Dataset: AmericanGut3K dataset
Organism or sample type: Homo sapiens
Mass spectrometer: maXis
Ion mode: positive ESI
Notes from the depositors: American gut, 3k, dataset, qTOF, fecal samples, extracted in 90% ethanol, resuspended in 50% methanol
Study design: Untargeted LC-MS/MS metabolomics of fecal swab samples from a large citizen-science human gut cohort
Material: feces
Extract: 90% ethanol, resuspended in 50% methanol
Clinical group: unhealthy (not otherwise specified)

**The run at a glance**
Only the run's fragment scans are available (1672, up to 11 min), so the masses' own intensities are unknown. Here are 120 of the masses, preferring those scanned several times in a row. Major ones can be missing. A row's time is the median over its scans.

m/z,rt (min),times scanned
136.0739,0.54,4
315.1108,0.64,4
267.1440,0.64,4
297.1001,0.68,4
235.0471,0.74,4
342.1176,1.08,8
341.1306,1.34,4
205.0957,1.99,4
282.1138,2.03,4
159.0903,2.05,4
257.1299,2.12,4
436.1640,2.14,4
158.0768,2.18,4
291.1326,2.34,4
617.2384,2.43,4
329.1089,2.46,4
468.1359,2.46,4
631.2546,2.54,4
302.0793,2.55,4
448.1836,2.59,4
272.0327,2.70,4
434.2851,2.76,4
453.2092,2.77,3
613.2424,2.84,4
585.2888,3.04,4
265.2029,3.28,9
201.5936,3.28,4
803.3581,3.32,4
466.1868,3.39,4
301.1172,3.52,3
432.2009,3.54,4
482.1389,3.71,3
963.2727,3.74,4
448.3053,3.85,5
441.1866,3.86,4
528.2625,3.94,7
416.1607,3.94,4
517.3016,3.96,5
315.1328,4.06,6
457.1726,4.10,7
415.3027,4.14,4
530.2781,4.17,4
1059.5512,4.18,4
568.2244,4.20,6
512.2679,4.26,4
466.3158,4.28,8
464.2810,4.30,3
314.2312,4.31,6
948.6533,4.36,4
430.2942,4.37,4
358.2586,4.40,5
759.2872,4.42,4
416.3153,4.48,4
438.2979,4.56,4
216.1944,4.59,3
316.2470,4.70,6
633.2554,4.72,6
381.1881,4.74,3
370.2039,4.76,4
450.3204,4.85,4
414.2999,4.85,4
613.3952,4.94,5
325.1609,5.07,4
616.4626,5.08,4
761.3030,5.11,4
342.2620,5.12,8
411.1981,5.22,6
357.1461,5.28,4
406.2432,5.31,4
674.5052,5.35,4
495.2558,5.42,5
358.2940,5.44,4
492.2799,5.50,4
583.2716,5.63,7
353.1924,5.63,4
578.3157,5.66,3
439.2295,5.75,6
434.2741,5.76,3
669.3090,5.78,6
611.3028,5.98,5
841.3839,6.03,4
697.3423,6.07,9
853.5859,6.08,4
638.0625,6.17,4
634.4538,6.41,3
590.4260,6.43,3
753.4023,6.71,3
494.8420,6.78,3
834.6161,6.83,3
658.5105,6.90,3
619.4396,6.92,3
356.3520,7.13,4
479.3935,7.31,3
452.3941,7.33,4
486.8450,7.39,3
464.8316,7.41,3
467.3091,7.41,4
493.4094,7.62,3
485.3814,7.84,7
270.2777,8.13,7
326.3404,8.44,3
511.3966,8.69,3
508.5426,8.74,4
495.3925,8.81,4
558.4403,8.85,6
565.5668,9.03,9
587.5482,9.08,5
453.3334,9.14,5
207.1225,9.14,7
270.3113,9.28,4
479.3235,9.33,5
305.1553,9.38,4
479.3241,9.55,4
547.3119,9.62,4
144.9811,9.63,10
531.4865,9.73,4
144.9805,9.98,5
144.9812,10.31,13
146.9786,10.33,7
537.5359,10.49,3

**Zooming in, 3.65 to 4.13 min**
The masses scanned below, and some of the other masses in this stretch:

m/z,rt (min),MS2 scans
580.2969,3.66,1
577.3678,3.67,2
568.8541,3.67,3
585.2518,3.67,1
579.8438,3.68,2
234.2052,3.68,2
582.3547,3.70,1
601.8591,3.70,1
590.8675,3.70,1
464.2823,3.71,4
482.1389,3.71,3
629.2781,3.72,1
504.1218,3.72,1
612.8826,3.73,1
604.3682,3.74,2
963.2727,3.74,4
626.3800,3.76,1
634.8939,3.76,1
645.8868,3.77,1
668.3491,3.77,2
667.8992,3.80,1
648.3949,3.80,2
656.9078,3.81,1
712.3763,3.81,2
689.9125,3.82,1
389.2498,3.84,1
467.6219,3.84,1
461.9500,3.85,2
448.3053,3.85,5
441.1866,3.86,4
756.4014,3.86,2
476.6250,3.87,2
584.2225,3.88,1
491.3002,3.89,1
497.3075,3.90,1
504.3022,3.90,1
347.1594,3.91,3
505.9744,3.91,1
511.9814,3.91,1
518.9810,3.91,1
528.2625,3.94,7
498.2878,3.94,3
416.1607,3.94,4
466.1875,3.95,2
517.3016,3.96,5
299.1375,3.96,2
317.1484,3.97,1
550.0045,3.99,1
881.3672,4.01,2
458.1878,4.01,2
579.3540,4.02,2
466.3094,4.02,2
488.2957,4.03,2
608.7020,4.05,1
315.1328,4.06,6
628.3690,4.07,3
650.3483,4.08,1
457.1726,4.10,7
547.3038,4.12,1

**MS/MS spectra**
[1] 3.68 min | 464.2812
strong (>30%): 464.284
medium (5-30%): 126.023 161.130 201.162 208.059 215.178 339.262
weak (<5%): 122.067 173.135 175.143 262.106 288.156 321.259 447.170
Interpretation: Tentative composition C26H42NO4S+.

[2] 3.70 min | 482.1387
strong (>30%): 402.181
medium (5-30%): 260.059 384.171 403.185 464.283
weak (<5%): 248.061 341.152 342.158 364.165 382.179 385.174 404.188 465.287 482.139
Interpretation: C21H25FN3O7S+; most likely C21H24FN3O7S as [M+H]+. No structure assigned. Estimated probability 0.88. Class: Quinolines and derivatives.
Chance of each structure for C21H24FN3O7S [M+H]+: COc1c(N2CC3CCCN(S(=O)(=O)O)C3C2)c(F)cc2c(=O)c(C(=O)O)cn(C3CC3)c12 (0.50); COc1c(N2CC3CCCNC3C2)c(F)cc2c(=O)c(C(=O)OS(=O)(=O)O)cn(C3CC3)c12 (0.17); other (0.33)
Annotated peaks: m/z 384.171 C21H23FN3O3+ loss of H2O4S; m/z 402.181 C21H25FN3O4+ loss of SO3; m/z 482.139 C21H25FN3O7S+ precursor

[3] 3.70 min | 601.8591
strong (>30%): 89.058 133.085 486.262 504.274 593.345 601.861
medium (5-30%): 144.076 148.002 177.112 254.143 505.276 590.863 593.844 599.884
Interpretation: Low-mass fragments fit 144.076 C5H10N3O2+.

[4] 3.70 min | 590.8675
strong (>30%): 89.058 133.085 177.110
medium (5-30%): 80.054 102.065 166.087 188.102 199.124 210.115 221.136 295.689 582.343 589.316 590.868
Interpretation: No confident match or formula.

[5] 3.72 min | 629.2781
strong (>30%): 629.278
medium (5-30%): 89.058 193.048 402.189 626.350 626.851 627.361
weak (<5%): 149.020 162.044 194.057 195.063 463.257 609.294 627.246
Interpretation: The ion is C28H46NaO14+. Another ion of the same compound would help confirm this.

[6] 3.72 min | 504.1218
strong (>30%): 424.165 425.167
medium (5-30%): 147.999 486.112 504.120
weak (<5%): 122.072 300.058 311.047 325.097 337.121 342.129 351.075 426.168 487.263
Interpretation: Elutes with scan 2, and together they fit one molecule, C21H24FN3O7S, as [M+H]+ there and [M+Na]+ here. The ion is then C21H24FN3NaO7S+.
Annotated peaks: m/z 424.165 C21H24FN3NaO4+ loss of SO3; m/z 486.112 C21H22FN3NaO6S+ loss of H2O; m/z 504.120 C21H24FN3NaO7S+ precursor

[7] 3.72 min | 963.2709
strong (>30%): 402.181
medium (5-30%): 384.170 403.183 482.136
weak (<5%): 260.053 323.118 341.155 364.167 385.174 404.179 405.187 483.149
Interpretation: Appears at about the same time as scan 2, and the two masses fit one molecule, C21H24FN3O7S, as [M+H]+ there and [2M+H]+ here. The ion is then C42H49F2N6O14S2+.

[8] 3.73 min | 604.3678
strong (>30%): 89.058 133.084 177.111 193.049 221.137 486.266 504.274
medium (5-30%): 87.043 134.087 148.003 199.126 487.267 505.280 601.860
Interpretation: Tentative composition C30H54NO11+. A better scan would help confirm this. Estimated probability 0.85.
Annotated peaks: m/z 87.043 C4H7O2+; m/z 89.058 C4H9O2+; m/z 177.111 C8H17O4+; m/z 193.049 C10H9O4+; m/z 221.137 C10H21O5+; m/z 486.266 C24H40NO9+; m/z 487.267 C28H39O7+; m/z 504.274 C28H40O8+•

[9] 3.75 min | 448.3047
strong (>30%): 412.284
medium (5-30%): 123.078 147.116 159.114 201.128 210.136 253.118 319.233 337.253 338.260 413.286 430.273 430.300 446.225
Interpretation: C26H42NO5+; most likely C26H41NO5 as [M+H]+. No structure assigned. Estimated probability 0.78. Class: Steroids and steroid derivatives.
Chance of each structure: 7-oxo-glycolithocholate, CC(CCC(=O)NCC(=O)O)C1CCC2C3C(=O)CC4CC(O)CCC4(C)C3CCC12C as [M+H]+ (0.07); CC(CCC(=O)NCC(=O)O)C1CCC2C3CC(O)C4CC(O)CCC4(C)C3CC(O)C12C as [M+H-H2O]+ (0.03); other (0.90)
Annotated peaks: m/z 147.116 C11H15+; m/z 201.128 C14H17O+; m/z 337.253 C24H33O+; m/z 338.260 C24H34O+•; m/z 412.284 C26H38NO3+ loss of 2 H2O; m/z 430.273 C26H38O5+•

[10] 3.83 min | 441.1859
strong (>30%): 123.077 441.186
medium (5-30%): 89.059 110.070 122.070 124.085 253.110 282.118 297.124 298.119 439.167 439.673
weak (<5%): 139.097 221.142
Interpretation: Low-mass fragments fit 89.059 C4H9O2+.

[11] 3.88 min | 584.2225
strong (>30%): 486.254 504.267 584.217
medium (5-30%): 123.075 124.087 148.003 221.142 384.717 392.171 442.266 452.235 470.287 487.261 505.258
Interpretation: Neutral losses: SO3 to 504.267.

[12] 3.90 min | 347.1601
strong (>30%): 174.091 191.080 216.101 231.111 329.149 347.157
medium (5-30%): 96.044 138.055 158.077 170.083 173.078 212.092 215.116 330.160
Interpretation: Neutral losses: H2O to 329.149, C5H8O4 to 215.116. Candidate ion formulas, none certain: C18H23N2O5+, score 0.83. The first would be C18H22N2O5 as [M+H]+. Assuming C18H23N2O5+: assigned product ions: 329.149 C18H21N2O4+, 231.111 C13H15N2O2+, 216.101 C13H14NO2+, 215.116 C13H15N2O+, 212.092 C10H14NO4+, 174.091 C11H12NO+, 138.055 C7H8NO2+, 96.044 C5H6NO+.

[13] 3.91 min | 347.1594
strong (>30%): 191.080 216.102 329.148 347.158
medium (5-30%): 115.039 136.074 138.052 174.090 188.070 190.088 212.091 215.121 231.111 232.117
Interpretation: Tentative composition C18H23N2O5+. Estimated probability 0.75.
Annotated peaks: m/z 115.039 C5H7O3+; m/z 136.074 C8H10NO+; m/z 188.070 C11H10NO2+; m/z 191.080 C10H11N2O2+; m/z 212.091 C10H14NO4+; m/z 216.102 C13H14NO2+; m/z 231.111 C13H15N2O2+; m/z 329.148 C18H21N2O4+ loss of H2O; m/z 347.158 C18H23N2O5+ precursor

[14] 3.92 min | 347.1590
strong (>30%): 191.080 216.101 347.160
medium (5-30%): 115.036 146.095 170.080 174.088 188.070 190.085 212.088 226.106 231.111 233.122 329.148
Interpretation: C18H23N2O5+; most likely C18H22N2O5 as [M+H]+. No structure assigned. Estimated probability 0.82.
Annotated peaks: m/z 146.095 C10H12N+; m/z 188.070 C11H10NO2+; m/z 190.085 C11H12NO2+; m/z 191.080 C10H11N2O2+; m/z 216.101 C13H14NO2+; m/z 226.106 C11H16NO4+; m/z 231.111 C13H15N2O2+; m/z 329.148 C18H21N2O4+ loss of H2O; m/z 347.160 C18H23N2O5+ precursor

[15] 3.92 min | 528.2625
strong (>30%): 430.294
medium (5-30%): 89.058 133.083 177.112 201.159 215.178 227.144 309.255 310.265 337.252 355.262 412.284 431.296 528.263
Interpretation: C26H42NO8S+; most likely C26H41NO8S as [M+H]+. No structure assigned. Estimated probability 0.77. Class: Steroids and steroid derivatives.
Annotated peaks: m/z 177.112 C8H17O4+; m/z 215.178 C16H23+; m/z 309.255 C23H33+; m/z 337.252 C24H33O+; m/z 355.262 C24H35O2+; m/z 412.284 C23H40O6+•; m/z 430.294 C26H40NO4+ loss of H2O4S; m/z 528.263 C26H42NO8S+ precursor

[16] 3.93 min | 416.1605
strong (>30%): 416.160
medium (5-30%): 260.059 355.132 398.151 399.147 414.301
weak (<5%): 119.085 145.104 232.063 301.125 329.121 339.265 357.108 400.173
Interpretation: Tentative composition C21H23FN3O5+. Estimated probability 0.64.
Chance of each structure for C21H22FN3O5 [M+H]+: COc1c(N2CC3CCC(=O)NC3C2)c(F)cc2c(=O)c(C(=O)O)cn(C3CC3)c12 (0.38); COc1c(C2CC3CNCC3C(=O)N2)c(F)cc2c(=O)c(C(=O)O)cn(C3CC3)c12 (0.03); other (0.59)
Annotated peaks: m/z 119.085 C9H11+; m/z 260.059 C13H9FN2O3+•; m/z 398.151 C21H21FN3O4+ loss of H2O; m/z 416.160 C21H23FN3O5+ precursor

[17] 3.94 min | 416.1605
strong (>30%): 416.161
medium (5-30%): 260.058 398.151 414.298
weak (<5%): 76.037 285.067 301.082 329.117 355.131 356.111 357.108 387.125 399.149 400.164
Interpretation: C21H23FN3O5+; most likely C21H22FN3O5 as [M+H]+. No structure assigned. Estimated probability 0.75.
Chance of each structure for C21H22FN3O5 [M+H]+: COc1c(N2CC3CCC(=O)NC3C2)c(F)cc2c(=O)c(C(=O)O)cn(C3CC3)c12 (0.48); COc1c(C2CC3CNCC3C(=O)N2)c(F)cc2c(=O)c(C(=O)O)cn(C3CC3)c12 (0.07); COc1c(N2CC3CCNC(=O)C3C2)c(F)cc2c(=O)c(C(=O)O)cn(C3CC3)c12 (0.04); other (0.41)
Annotated peaks: m/z 260.058 C13H9FN2O3+•; m/z 301.082 C15H13N2O5+; m/z 329.117 C19H18FO4+ loss of C2H5N3O; m/z 355.131 C19H18FN3O3+•; m/z 398.151 C21H21FN3O4+ loss of H2O; m/z 416.161 C21H23FN3O5+ precursor

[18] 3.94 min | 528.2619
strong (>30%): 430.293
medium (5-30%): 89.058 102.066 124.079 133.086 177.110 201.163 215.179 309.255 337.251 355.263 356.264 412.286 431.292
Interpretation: C26H42NO8S+; most likely C26H41NO8S as [M+H]+. No structure assigned. Estimated probability 0.78. Class: Steroids and steroid derivatives.
Annotated peaks: m/z 133.086 C6H13O3+; m/z 201.163 C15H21+; m/z 215.179 C16H23+; m/z 337.251 C24H33O+; m/z 355.263 C24H35O2+; m/z 412.286 C23H42NO3S+; m/z 430.293 C26H40NO4+ loss of H2O4S

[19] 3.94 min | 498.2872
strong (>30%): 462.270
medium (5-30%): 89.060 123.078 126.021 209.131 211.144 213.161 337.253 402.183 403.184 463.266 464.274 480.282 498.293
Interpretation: The ion is C26H44NO6S+.

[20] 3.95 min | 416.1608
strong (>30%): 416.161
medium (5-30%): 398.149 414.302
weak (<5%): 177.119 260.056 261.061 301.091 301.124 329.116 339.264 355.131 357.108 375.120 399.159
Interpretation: Tentative composition C21H23FN3O5+. Estimated probability 0.58.
Chance of each structure for C21H22FN3O5 [M+H]+: COc1c(N2CC3CCC(=O)NC3C2)c(F)cc2c(=O)c(C(=O)O)cn(C3CC3)c12 (0.38); COc1c(N2CC3CCNC(=O)C3C2)c(F)cc2c(=O)c(C(=O)O)cn(C3CC3)c12 (0.05); other (0.57)
Annotated peaks: m/z 260.056 C13H10NO5+; m/z 301.124 C18H18FO3+; m/z 398.149 C21H21FN3O4+ loss of H2O; m/z 399.159 C21H22FN3O4+•; m/z 416.161 C21H23FN3O5+ precursor

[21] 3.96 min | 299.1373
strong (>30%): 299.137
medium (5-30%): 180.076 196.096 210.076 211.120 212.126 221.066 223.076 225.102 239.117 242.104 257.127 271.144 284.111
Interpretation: Neutral losses: C2H2O to 257.127, C2H4O2 to 239.117.

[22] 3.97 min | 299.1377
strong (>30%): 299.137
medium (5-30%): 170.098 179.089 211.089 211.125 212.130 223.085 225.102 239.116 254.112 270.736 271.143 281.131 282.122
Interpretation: Neutral losses: CO to 271.143, C2H4O2 to 239.116.

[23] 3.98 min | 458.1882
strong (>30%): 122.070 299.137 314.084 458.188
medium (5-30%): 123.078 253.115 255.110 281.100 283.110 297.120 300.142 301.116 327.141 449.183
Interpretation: Neutral losses: C8H13NO5 to 255.110.

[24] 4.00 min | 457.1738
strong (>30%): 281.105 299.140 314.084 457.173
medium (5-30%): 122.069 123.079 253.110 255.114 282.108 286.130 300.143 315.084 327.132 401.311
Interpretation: No confident match or formula.

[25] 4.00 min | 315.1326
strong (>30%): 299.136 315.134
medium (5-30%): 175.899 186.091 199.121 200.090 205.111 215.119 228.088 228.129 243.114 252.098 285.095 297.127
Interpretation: Tentative composition C17H19N2O4+. A better scan would help confirm this.

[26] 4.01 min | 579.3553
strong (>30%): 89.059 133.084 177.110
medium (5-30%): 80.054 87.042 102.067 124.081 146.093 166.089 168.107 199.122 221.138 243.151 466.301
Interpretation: Tentative composition C32H51O9+. A better scan would help confirm this. Some main peaks are unassigned, so the spectrum may be mixed.

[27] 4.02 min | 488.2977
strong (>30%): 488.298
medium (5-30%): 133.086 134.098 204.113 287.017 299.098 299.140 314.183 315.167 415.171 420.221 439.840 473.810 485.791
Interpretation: Tentative composition C26H43NNaO6+. Estimated probability 0.57.
Annotated peaks: m/z 314.183 C18H27NaO3+•; m/z 315.167 C15H25NO6+•; m/z 488.298 C26H43NNaO6+ precursor

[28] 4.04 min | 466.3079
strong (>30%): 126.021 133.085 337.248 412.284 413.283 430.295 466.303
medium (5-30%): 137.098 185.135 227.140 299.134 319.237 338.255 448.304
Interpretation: No annotation.

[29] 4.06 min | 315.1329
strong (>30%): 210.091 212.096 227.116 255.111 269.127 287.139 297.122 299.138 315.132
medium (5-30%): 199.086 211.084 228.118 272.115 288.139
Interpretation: C17H19N2O4+; most likely C17H18N2O4 as [M+H]+. No structure assigned. Estimated probability 0.90.
Chance of each structure for C17H18N2O4 [M+H]+: C=CC1=C(C)C(=O)NC1=Cc1[nH]c(C=O)c(CCC(=O)O)c1C (0.18); C=CC1=C(C)C(=Cc2[nH]c(C=O)c(CCC(=O)O)c2C)NC1=O (0.09); other (0.73)
Annotated peaks: m/z 199.086 C12H11N2O+; m/z 210.091 C14H12NO+; m/z 211.084 C10H13NO4+•; m/z 255.111 C15H15N2O2+ loss of C2H4O2; m/z 269.127 C16H17N2O2+ loss of CH2O2; m/z 272.115 C15H16N2O3+•; m/z 287.139 C16H19N2O3+ loss of CO; m/z 297.122 C17H17N2O3+ loss of H2O; m/z 315.132 C17H19N2O4+ precursor

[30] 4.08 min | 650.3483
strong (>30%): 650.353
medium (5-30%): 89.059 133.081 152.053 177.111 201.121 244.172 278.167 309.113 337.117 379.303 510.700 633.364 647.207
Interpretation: Tentative composition C32H53NNaO11+. A better scan would help confirm this.

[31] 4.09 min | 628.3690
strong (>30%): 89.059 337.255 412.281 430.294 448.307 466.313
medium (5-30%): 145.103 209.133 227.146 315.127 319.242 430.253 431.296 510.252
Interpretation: C32H54NO11+; most likely C32H53NO11 as [M+H]+. No structure assigned. Estimated probability 0.81. Class: Steroids and steroid derivatives.
Chance of each structure for C32H53NO11 [M+H]+: CC(CCC(=O)NCC(=O)O)C1CCC2C3C(O)CC4CC(OC5OC(CO)C(O)C(O)C5O)CCC4(C)C3CC(O)C12C (in silico) (0.11); other (0.89)
Annotated peaks: m/z 89.059 C4H9O2+; m/z 209.133 C16H17+; m/z 315.127 C11H23O10+; m/z 319.242 C24H31+; m/z 412.281 C23H40O6+•; m/z 430.253 C22H38O8+•; m/z 430.294 C26H40NO4+; m/z 448.307 C26H42NO5+; m/z 466.313 C26H44NO6+

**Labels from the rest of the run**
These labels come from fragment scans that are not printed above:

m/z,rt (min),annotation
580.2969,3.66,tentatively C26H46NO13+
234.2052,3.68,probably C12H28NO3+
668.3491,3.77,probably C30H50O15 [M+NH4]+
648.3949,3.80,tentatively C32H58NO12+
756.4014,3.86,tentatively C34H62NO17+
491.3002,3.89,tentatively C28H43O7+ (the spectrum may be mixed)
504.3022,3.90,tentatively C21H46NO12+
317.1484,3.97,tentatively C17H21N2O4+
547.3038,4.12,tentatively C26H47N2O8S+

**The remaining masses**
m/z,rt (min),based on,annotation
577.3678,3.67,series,"likely a PEG-type polymer or detergent, one of a series with steps of C2H4O"
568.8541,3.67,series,"likely a PEG-type polymer or detergent, one of a series with steps of C2H4O"
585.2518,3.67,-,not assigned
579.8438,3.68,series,"likely a PEG-type polymer or detergent, one of a series with steps of C2H4O"
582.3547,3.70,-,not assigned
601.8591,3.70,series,"likely a PEG-type polymer or detergent, one of a series with steps of C2H4O"
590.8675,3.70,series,"likely a PEG-type polymer or detergent, one of a series with steps of C2H4O"
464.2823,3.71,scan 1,tentatively C26H42NO4S+
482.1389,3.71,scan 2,probably C21H24FN3O7S [M+H]+
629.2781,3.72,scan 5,probably C28H46NaO14+
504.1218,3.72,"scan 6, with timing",probably [M+Na]+ of the molecule that gives 482.1389 (C21H24FN3O7S)
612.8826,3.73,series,"likely a PEG-type polymer or detergent, one of a series with steps of C2H4O"
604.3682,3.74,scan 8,tentatively C30H54NO11+
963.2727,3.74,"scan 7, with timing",probably [2M+H]+ of the molecule that gives 482.1389 (C21H24FN3O7S)
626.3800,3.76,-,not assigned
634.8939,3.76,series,"likely a PEG-type polymer or detergent, one of a series with steps of C2H4O"
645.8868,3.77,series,"likely a PEG-type polymer or detergent, one of a series with steps of C2H4O"
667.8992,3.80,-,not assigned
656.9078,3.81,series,"likely a PEG-type polymer or detergent, one of a series with steps of C2H4O"
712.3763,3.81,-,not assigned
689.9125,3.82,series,"likely a PEG-type polymer or detergent, one of a series with steps of C2H4O"
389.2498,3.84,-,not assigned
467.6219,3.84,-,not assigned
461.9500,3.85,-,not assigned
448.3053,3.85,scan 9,probably C26H41NO5 [M+H]+
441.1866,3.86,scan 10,not assigned
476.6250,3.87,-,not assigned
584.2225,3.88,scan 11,not assigned
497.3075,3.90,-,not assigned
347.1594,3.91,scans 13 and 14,probably C18H22N2O5 [M+H]+
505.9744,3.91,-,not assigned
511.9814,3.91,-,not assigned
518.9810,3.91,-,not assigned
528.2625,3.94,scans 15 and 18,probably C26H41NO8S [M+H]+
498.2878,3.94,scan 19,probably C26H44NO6S+
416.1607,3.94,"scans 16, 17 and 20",probably C21H22FN3O5 [M+H]+
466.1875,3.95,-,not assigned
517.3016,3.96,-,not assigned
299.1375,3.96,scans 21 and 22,not assigned
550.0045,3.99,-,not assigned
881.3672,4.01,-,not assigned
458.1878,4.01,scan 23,not assigned
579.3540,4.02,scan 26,tentatively C32H51O9+ (the spectrum may be mixed)
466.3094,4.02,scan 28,not assigned
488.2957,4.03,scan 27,tentatively C26H43NNaO6+
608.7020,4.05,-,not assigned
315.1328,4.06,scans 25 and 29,probably C17H18N2O4 [M+H]+
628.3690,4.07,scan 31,probably C32H53NO11 [M+H]+
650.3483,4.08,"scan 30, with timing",probably [M+Na]+ of the molecule that gives 628.3690 (C32H53NO11)
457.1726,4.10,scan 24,not assigned

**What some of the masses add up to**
- At 3.71 min, 3 masses probably come from one molecule, C21H24FN3O7S: 482.1389 [M+H]+, 504.1218 [M+Na]+ and 963.2727 [2M+H]+.
- At 4.07 min, 2 masses probably come from one molecule, C32H53NO11: 628.3690 [M+H]+ and 650.3483 [M+Na]+.